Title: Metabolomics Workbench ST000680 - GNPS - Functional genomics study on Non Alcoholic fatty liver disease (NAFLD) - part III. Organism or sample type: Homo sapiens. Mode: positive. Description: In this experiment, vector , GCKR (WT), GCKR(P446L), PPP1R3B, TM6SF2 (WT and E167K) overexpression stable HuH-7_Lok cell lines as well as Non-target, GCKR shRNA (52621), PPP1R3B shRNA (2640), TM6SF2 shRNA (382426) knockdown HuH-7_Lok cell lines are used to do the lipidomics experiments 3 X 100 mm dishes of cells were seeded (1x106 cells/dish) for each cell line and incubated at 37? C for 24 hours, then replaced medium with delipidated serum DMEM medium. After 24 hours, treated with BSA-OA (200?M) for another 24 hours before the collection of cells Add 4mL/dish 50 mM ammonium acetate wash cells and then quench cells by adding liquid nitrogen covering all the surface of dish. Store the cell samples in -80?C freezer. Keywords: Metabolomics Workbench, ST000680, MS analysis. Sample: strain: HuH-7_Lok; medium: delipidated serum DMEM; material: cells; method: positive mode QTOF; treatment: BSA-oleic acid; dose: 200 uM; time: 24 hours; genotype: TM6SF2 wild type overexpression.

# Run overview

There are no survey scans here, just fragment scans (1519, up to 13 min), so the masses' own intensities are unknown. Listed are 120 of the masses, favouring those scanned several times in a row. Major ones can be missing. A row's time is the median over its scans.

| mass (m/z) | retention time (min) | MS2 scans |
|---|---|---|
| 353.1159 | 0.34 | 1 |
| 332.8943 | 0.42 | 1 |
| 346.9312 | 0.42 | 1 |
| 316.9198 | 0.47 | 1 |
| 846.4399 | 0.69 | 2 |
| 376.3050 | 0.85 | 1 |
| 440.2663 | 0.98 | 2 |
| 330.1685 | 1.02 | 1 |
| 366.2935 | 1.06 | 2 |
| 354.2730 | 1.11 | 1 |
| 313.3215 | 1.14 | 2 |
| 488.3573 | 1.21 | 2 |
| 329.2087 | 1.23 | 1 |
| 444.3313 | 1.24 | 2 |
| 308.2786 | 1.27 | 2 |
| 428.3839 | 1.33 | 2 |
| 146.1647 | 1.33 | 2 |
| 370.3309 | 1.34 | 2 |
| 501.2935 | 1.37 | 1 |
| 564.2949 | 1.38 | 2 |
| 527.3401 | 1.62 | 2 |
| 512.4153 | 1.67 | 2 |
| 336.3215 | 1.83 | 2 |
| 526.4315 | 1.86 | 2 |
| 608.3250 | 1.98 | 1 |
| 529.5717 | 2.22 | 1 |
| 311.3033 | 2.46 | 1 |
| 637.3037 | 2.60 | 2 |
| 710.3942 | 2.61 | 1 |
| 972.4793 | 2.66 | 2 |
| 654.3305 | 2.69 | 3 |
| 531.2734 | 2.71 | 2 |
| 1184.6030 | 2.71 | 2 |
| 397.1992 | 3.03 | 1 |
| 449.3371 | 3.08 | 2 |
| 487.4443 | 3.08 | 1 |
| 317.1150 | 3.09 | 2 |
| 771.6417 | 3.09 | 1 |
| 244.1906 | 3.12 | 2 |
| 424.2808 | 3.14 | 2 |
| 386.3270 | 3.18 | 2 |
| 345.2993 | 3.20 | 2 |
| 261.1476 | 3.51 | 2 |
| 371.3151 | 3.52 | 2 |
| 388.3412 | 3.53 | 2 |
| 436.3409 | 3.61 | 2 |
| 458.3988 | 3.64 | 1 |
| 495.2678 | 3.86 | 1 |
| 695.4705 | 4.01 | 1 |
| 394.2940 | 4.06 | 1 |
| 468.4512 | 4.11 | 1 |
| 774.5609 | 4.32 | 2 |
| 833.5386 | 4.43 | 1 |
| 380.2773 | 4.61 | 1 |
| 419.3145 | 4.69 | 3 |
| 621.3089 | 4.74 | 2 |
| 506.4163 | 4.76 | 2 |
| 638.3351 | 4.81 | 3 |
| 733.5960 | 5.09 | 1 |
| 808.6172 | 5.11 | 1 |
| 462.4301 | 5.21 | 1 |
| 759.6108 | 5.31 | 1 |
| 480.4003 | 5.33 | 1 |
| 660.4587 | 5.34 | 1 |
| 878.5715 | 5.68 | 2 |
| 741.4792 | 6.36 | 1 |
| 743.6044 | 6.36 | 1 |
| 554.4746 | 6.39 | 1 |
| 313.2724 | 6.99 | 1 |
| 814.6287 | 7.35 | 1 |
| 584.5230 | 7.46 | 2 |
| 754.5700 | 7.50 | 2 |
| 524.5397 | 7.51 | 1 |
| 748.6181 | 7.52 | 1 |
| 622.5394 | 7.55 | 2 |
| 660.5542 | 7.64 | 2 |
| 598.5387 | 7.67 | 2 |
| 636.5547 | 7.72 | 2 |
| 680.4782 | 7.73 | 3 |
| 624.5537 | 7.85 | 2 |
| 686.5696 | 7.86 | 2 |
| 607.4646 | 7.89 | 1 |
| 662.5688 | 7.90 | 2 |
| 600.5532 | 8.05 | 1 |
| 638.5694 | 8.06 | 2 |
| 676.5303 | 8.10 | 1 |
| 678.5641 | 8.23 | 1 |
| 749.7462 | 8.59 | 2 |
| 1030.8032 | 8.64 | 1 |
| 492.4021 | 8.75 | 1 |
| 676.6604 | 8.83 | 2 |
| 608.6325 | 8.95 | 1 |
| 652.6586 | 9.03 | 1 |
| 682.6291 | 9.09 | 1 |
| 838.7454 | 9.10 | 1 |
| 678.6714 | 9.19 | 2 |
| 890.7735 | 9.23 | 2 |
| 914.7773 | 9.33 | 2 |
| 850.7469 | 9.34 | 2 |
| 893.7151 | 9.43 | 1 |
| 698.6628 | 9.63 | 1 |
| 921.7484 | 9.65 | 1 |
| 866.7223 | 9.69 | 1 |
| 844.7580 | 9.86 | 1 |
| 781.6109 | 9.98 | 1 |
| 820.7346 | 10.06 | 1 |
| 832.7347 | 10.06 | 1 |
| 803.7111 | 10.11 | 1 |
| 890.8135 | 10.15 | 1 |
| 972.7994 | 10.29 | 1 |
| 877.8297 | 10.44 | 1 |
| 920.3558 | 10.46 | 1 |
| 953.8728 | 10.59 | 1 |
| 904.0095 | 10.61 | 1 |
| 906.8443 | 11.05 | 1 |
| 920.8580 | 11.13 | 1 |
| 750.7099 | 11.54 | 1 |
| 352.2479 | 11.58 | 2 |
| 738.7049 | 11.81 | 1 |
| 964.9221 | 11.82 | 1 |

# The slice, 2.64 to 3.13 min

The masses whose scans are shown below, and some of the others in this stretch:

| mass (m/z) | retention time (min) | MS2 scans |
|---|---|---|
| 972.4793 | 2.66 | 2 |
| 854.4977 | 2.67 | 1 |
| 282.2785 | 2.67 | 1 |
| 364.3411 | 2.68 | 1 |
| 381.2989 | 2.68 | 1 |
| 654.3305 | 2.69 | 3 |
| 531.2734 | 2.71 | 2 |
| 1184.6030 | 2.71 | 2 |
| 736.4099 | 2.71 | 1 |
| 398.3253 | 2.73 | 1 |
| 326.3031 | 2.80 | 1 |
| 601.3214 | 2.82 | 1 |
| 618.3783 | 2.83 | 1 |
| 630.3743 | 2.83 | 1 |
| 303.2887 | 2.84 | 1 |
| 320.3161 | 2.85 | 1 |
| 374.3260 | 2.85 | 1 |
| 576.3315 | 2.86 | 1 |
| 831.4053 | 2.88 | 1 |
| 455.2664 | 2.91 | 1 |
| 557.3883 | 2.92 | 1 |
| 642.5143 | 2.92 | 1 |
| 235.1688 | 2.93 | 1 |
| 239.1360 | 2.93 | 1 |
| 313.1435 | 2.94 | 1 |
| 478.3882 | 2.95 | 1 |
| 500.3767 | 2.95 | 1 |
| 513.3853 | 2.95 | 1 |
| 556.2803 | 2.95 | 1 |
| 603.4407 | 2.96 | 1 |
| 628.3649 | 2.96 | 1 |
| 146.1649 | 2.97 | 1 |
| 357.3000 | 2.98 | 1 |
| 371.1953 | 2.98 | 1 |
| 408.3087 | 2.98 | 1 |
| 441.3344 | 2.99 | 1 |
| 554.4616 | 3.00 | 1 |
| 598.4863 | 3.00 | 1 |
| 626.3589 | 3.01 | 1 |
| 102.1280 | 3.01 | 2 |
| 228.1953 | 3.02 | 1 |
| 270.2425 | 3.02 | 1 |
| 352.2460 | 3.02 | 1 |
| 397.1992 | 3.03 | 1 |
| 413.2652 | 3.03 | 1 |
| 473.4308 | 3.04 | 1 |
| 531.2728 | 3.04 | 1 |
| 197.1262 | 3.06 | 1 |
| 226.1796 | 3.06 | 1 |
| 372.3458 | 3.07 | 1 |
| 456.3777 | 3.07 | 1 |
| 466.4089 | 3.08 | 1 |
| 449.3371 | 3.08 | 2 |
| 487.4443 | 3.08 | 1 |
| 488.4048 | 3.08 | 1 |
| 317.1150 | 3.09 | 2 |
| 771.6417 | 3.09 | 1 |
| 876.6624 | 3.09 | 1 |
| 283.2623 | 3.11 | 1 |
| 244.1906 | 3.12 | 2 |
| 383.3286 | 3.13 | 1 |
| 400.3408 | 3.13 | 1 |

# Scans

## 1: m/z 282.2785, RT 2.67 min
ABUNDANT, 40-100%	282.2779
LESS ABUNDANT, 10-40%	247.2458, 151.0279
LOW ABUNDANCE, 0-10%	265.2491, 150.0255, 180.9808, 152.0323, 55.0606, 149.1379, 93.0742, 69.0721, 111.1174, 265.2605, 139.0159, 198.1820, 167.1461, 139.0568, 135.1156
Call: Best ion formula, uncertain: C18H36NO+.

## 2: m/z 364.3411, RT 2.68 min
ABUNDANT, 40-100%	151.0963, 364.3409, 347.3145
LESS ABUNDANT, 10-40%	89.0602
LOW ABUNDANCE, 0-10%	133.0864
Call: [M+NH4]+ of C20H42O4; probably 2-[2-(2-tetradecoxyethoxy)ethoxy]ethanol, CCCCCCCCCCCCCCOCCOCCOCCO or a near isomer. (p = 0.72).
Peak assignments: 364.3409 precursor; 347.3145 C20H43O4+; 151.0963 C6H15O4+

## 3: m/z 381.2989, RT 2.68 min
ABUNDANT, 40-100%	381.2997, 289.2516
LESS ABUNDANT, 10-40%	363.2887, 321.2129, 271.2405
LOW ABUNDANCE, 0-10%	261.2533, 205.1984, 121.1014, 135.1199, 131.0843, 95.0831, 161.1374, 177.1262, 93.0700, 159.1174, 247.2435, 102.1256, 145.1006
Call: Likely formula C23H40O4 ([M+H]+, ion C23H41O4+). (p = 0.78).
Peak assignments: 381.2997 precursor; 363.2887 C23H39O3+; 289.2516 C20H33O+; 271.2405 C20H31+; 247.2435 C18H31+; 159.1174 C12H15+; 145.1006 C11H13+; 121.1014 C9H13+; 93.0700 C7H9+

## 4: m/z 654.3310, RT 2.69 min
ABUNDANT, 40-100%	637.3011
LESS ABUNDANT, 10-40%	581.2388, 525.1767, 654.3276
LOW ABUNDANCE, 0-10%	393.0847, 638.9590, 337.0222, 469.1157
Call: Best ion formula, uncertain: C33H54NO8P2+. The call may need more than this one scan.

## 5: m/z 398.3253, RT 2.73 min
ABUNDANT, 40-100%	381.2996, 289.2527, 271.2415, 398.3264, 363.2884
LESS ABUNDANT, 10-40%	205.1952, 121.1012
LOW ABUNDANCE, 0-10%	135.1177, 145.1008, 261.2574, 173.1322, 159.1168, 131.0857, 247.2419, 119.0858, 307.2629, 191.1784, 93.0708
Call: Comes out with scan 3, and together they fit one molecule, C23H40O4, as [M+H]+ there and [M+NH4]+ here. The ion is then C23H44NO4+.
Peak assignments: 398.3264 precursor; 381.2996 C23H41O4+; 363.2884 C23H39O3+; 307.2629 C20H35O2+; 289.2527 C20H33O+; 271.2415 C20H31+; 261.2574 C19H33+; 247.2419 C18H31+; 205.1952 C15H25+; 191.1784 C14H23+; 173.1322 C13H17+; 159.1168 C12H15+; 145.1008 C11H13+; 135.1177 C10H15+; 131.0857 C10H11+; 121.1012 C9H13+; 119.0858 C9H11+; 93.0708 C7H9+

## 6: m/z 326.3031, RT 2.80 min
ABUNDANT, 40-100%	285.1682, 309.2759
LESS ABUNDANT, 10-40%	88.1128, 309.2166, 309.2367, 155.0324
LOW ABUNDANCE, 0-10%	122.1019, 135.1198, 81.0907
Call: Best ion formula, uncertain: C20H40NO2+. This scan alone may not settle the call.

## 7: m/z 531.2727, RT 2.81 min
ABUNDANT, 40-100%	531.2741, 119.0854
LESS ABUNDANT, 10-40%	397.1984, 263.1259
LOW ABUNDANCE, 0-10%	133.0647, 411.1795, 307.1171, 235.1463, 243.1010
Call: Fragments with one fitting formula: 119.0854 C9H11+. Tentative formulas, best first: C29H40KN4O3+ 0.42. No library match.

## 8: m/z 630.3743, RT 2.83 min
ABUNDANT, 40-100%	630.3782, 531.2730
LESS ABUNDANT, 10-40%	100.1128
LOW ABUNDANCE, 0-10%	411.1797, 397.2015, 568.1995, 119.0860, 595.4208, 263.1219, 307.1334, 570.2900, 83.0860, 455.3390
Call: Fragments with one fitting formula: 119.0860 C9H11+, 100.1128 C6H14N+. Formula: undetermined. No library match.

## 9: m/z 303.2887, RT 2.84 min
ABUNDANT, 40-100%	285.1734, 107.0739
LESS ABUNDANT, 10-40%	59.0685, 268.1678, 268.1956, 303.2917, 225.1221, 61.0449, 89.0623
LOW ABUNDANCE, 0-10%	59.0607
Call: Composition C18H39O3+; not identified further. Another ion of the same compound would help confirm this.

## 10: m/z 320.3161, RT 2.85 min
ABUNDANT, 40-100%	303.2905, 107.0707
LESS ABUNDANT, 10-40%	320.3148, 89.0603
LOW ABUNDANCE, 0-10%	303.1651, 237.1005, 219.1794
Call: [M+NH4]+ of C18H38O3; a weak lead is 2-(2-tetradecoxyethoxy)ethanol, CCCCCCCCCCCCCCOCCOCCO or something close to it. (p = 0.61).
Peak assignments: 320.3148 precursor; 303.2905 C18H39O3+; 107.0707 C4H11O3+

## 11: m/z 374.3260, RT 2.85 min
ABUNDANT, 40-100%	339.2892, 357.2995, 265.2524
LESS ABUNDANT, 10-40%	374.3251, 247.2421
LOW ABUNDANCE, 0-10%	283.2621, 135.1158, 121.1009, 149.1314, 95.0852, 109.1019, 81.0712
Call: Lipid MG 18:1 (C21H40O4, [M+NH4]+); chains and positions are not fixed. (p = 0.91).
Peak assignments: 374.3251 precursor; 357.2995 C21H41O4+; 339.2892 C21H39O3+; 283.2621 C18H35O2+; 265.2524 C18H33O+; 247.2421 C18H31+; 135.1158 C10H15+; 121.1009 C9H13+

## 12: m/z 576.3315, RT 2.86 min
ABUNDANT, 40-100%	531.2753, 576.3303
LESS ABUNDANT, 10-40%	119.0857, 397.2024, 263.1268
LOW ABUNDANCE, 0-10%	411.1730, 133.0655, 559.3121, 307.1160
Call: Losses from the precursor: C2H7N to 531.2753. Fragments with one fitting formula: 119.0857 C9H11+. Formula: undetermined. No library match.

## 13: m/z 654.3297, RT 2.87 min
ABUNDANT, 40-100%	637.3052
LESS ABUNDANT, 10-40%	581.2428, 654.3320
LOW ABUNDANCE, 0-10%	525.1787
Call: [M+NH4]+ of C33H50O8P2; best candidate, uncertain: CC(C)(C)c1ccc(OP2(=O)OCC3(CO2)COP(=O)(Oc2ccc(C(C)(C)C)cc2C(C)(C)C)OC3)c(C(C)(C)C)c1. (p = 0.63).
Structure candidates for C33H50O8P2 [M+NH4]+, most likely first: CC(C)(C)c1ccc(OP2(=O)OCC3(CO2)COP(=O)(Oc2ccc(C(C)(C)C)cc2C(C)(C)C)OC3)c(C(C)(C)C)c1, p=63%; other, p=37%
Peak assignments: 654.3320 precursor; 637.3052 C33H51O8P2+; 581.2428 C29H43O8P2+; 525.1787 C25H35O8P2+

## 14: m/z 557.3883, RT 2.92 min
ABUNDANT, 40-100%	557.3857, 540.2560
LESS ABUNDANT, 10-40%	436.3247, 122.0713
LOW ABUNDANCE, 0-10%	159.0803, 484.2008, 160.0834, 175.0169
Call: Likely formula C32H53N4O2S ([M]+, ion C32H53N4O2S+).

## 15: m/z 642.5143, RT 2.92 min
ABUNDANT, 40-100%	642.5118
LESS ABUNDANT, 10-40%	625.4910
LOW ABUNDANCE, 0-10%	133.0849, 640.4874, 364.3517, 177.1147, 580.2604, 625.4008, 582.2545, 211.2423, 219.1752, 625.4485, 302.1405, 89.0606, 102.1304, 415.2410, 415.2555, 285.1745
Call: Best ion formula, uncertain: C33H72NO10+. The call may need more than this one scan. (p = 0.57).
Structure candidates for C33H68O10 [M+NH4]+, most likely first: CCCCCCCCCCCCCCCOCCOCCOCCOCCOCCOCCOCCOCCOCCO, p=25%; other, p=75%
Peak assignments: 642.5118 precursor; 625.4910 C33H69O10+; 415.2555 C18H39O10+; 219.1752 C15H23O+; 211.2423 C15H31+; 177.1147 C11H15NO+•; 89.0606 C4H9O2+

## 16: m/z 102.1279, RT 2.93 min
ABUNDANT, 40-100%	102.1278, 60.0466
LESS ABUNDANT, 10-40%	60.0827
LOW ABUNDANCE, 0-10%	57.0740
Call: Best ion formula, uncertain: C6H16N+.

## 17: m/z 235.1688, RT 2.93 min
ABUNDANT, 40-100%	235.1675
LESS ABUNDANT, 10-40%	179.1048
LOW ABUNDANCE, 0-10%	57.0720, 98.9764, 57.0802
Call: Composition C15H23O2+; not identified further. This scan alone may not settle the call.

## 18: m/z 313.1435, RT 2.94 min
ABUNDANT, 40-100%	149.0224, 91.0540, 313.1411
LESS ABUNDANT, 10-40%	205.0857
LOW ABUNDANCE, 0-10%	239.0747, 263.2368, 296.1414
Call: [M+H]+ of C19H20O4; probably Benzyl butyl phthalate, CCCCOC(=O)c1ccccc1C(=O)OCc1ccccc1 or a near isomer. (p = 0.81). Likely class: Benzene and substituted derivatives.
Structure candidates for C19H20O4 [M+H]+, most likely first: Benzyl butyl phthalate, CCCCOC(=O)c1ccccc1C(=O)OCc1ccccc1, p=48%; other, p=52%
Peak assignments: 313.1411 precursor; 205.0857 C12H13O3+; 149.0224 C8H5O3+; 91.0540 C7H7+

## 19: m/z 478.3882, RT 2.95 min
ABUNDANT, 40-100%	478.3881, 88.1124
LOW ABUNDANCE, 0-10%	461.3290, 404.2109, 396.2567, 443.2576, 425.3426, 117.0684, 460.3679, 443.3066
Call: Best ion formula, uncertain: C29H52NO4+. (p = 0.71).
Peak assignments: 478.3881 precursor; 425.3426 C29H45O2+; 88.1124 C5H14N+

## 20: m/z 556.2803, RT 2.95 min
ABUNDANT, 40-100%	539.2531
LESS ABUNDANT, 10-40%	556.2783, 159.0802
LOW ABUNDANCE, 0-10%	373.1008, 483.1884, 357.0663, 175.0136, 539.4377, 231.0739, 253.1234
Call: Losses from the precursor: NH3 to 539.2531. Tentative formulas, best first: C33H38N3O5+ 0.18. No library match.

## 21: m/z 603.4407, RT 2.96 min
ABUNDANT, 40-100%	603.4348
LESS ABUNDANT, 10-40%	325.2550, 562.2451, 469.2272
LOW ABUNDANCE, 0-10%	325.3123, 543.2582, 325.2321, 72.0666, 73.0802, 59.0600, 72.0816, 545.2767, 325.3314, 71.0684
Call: Fragments with one fitting formula: 72.0816 C4H10N+, 59.0600 C2H7N2+. Formula: undetermined. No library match.

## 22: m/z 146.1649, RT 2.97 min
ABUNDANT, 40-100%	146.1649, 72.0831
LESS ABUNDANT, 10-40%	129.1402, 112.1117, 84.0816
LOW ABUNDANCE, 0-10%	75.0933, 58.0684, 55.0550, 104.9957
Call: Best ion formula, uncertain: C7H20N3+. The call may need more than this one scan. Some main peaks are unassigned, so the spectrum may be mixed.

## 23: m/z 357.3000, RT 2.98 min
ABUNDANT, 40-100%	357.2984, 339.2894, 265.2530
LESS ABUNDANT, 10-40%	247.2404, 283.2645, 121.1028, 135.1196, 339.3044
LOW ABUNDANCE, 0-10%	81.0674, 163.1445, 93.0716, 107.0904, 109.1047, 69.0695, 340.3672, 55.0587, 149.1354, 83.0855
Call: Likely formula C21H40O4 ([M+H]+, ion C21H41O4+). This scan alone may not settle the call. (p = 0.92).
Peak assignments: 357.2984 precursor; 339.2894 C21H39O3+; 283.2645 C18H35O2+; 265.2530 C18H33O+; 83.0855 C6H11+; 69.0695 C5H9+

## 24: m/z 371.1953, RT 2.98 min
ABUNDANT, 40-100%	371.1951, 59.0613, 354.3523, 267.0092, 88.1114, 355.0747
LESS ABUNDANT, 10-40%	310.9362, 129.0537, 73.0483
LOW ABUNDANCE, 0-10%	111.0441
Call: Fragments with one fitting formula: 88.1114 C5H14N+, 59.0613 C2H7N2+. Formula: undetermined. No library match.

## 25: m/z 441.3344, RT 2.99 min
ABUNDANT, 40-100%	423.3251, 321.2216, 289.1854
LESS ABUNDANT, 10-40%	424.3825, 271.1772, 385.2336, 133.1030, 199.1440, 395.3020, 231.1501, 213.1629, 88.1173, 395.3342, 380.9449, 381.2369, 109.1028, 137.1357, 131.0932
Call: Losses from the precursor: H2O to 423.3251. Formula: undetermined. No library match.

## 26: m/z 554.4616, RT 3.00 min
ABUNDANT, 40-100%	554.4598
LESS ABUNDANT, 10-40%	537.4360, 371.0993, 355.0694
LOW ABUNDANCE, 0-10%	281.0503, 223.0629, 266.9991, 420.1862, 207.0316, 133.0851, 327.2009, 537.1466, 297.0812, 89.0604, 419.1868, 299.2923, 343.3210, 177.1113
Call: Losses from the precursor: NH3 to 537.4360. Fragments with one fitting formula: 89.0604 C4H9O2+. Formula: undetermined. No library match.

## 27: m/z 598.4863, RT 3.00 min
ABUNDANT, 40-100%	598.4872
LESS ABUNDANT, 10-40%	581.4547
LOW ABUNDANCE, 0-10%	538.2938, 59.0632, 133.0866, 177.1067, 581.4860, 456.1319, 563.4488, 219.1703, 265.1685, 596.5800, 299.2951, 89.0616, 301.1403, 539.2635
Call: Composition C31H68NO9+; not identified further. This scan alone may not settle the call.

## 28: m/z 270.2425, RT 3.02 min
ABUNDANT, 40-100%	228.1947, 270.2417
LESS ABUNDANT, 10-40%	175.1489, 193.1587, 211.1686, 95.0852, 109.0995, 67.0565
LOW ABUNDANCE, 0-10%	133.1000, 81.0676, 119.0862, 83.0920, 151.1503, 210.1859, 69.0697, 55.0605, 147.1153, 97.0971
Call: Composition C16H32NO2+; not identified further. (p = 0.98).
Peak assignments: 270.2417 precursor; 228.1947 C13H26NO2+; 211.1686 C13H23O2+; 210.1859 C13H24NO+; 193.1587 C13H21O+; 175.1489 C13H19+; 119.0862 C9H11+; 95.0852 C7H11+; 69.0697 C5H9+

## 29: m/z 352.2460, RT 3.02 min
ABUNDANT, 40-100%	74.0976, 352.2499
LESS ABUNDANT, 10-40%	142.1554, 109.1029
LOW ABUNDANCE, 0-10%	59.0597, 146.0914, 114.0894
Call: Fragments with one fitting formula: 146.0914 C5H12N3O2+, 59.0597 C2H7N2+. Formula: undetermined. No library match.

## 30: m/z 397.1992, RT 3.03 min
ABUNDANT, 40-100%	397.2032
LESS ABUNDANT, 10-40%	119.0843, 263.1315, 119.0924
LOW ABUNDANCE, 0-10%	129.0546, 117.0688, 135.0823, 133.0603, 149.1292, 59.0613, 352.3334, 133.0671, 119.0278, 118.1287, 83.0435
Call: Best ion formula, uncertain: C24H29O5+. The call may need more than this one scan.

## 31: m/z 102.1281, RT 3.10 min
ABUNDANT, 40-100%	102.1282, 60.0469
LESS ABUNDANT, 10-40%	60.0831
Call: Best ion formula, uncertain: C6H16N+.

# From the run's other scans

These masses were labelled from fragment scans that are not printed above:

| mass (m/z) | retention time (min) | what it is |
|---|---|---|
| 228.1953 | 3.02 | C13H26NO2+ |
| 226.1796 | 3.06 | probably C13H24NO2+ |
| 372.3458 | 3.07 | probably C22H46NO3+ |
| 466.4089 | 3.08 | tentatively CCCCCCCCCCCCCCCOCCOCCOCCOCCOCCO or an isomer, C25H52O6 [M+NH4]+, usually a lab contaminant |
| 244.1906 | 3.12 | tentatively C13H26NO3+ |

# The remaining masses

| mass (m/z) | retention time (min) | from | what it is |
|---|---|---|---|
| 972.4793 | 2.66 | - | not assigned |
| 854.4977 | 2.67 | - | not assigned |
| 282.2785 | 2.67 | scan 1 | tentatively C18H36NO+ |
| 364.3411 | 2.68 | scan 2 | likely 2-[2-(2-tetradecoxyethoxy)ethoxy]ethanol or an isomer, C20H42O4 [M+NH4]+, usually a lab contaminant |
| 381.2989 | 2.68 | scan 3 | probably C23H40O4 [M+H]+ |
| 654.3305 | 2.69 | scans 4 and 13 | tentatively CC(C)(C)c1ccc(OP2(=O)OCC3(CO2)COP(=O)(Oc2ccc(C(C)(C)C)cc2C(C)(C)C)OC3)c(C(C)(C)C)c1, C33H50O8P2 [M+NH4]+, usually a lab contaminant |
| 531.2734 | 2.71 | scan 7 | not assigned |
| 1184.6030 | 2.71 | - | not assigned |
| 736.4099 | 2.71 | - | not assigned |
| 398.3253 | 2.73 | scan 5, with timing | probably [M+NH4]+ of the molecule that gives 381.2989 (C23H40O4) |
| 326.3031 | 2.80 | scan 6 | tentatively C20H40NO2+ |
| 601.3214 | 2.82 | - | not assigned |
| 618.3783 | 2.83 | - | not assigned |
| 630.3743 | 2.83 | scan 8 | not assigned |
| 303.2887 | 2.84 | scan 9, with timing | probably [M+H]+ of the molecule that gives 320.3161 (tentatively 2-(2-tetradecoxyethoxy)ethanol or an isomer), usually a lab contaminant |
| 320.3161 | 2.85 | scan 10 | tentatively 2-(2-tetradecoxyethoxy)ethanol or an isomer, C18H38O3 [M+NH4]+, usually a lab contaminant |
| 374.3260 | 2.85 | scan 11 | MG 18:1, C21H40O4 [M+NH4]+ |
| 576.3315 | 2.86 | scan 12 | not assigned |
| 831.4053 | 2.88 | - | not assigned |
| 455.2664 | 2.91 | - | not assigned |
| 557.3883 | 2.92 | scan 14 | probably C32H53N4O2S [M]+ |
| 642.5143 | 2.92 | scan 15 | tentatively C33H72NO10+ |
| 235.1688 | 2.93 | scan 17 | probably C15H23O2+ |
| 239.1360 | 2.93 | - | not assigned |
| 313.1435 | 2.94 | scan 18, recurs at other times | likely Benzyl butyl phthalate or an isomer, C19H20O4 [M+H]+, usually a lab contaminant (perhaps background, or a peak's tail) |
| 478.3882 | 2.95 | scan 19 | tentatively C29H52NO4+ |
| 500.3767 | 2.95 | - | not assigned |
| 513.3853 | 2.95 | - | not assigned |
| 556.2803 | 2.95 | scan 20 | not assigned |
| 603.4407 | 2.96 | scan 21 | not assigned |
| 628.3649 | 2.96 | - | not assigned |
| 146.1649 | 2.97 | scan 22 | tentatively C7H20N3+ (the spectrum may be mixed) |
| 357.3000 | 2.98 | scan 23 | probably C21H40O4 [M+H]+ |
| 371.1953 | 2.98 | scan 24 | not assigned |
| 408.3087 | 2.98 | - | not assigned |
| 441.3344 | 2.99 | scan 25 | not assigned |
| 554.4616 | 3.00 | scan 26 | not assigned |
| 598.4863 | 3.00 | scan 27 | probably C31H68NO9+ |
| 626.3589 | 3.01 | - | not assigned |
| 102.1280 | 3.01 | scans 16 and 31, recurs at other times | tentatively C6H16N+ (perhaps background, or a peak's tail) |
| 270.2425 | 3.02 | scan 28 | C16H32NO2+ |
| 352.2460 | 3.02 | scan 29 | not assigned |
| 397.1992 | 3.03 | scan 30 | tentatively C24H29O5+ |
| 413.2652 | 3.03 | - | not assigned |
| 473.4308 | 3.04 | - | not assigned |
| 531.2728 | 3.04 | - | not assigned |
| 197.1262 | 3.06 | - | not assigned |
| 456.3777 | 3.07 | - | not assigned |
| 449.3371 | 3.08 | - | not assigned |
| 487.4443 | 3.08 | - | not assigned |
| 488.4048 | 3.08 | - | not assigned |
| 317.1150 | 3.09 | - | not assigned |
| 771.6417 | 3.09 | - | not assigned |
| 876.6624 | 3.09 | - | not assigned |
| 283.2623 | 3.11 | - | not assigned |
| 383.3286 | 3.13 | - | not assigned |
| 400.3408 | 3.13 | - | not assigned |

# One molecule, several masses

- At 2.68 min, 2 masses probably come from one molecule, C23H40O4: 381.2989 [M+H]+ and 398.3253 [M+NH4]+.
- At 2.85 min, 2 masses probably come from one molecule, tentatively 2-(2-tetradecoxyethoxy)ethanol or an isomer (C18H38O3), usually a lab contaminant: 320.3161 [M+NH4]+ and 303.2887 [M+H]+.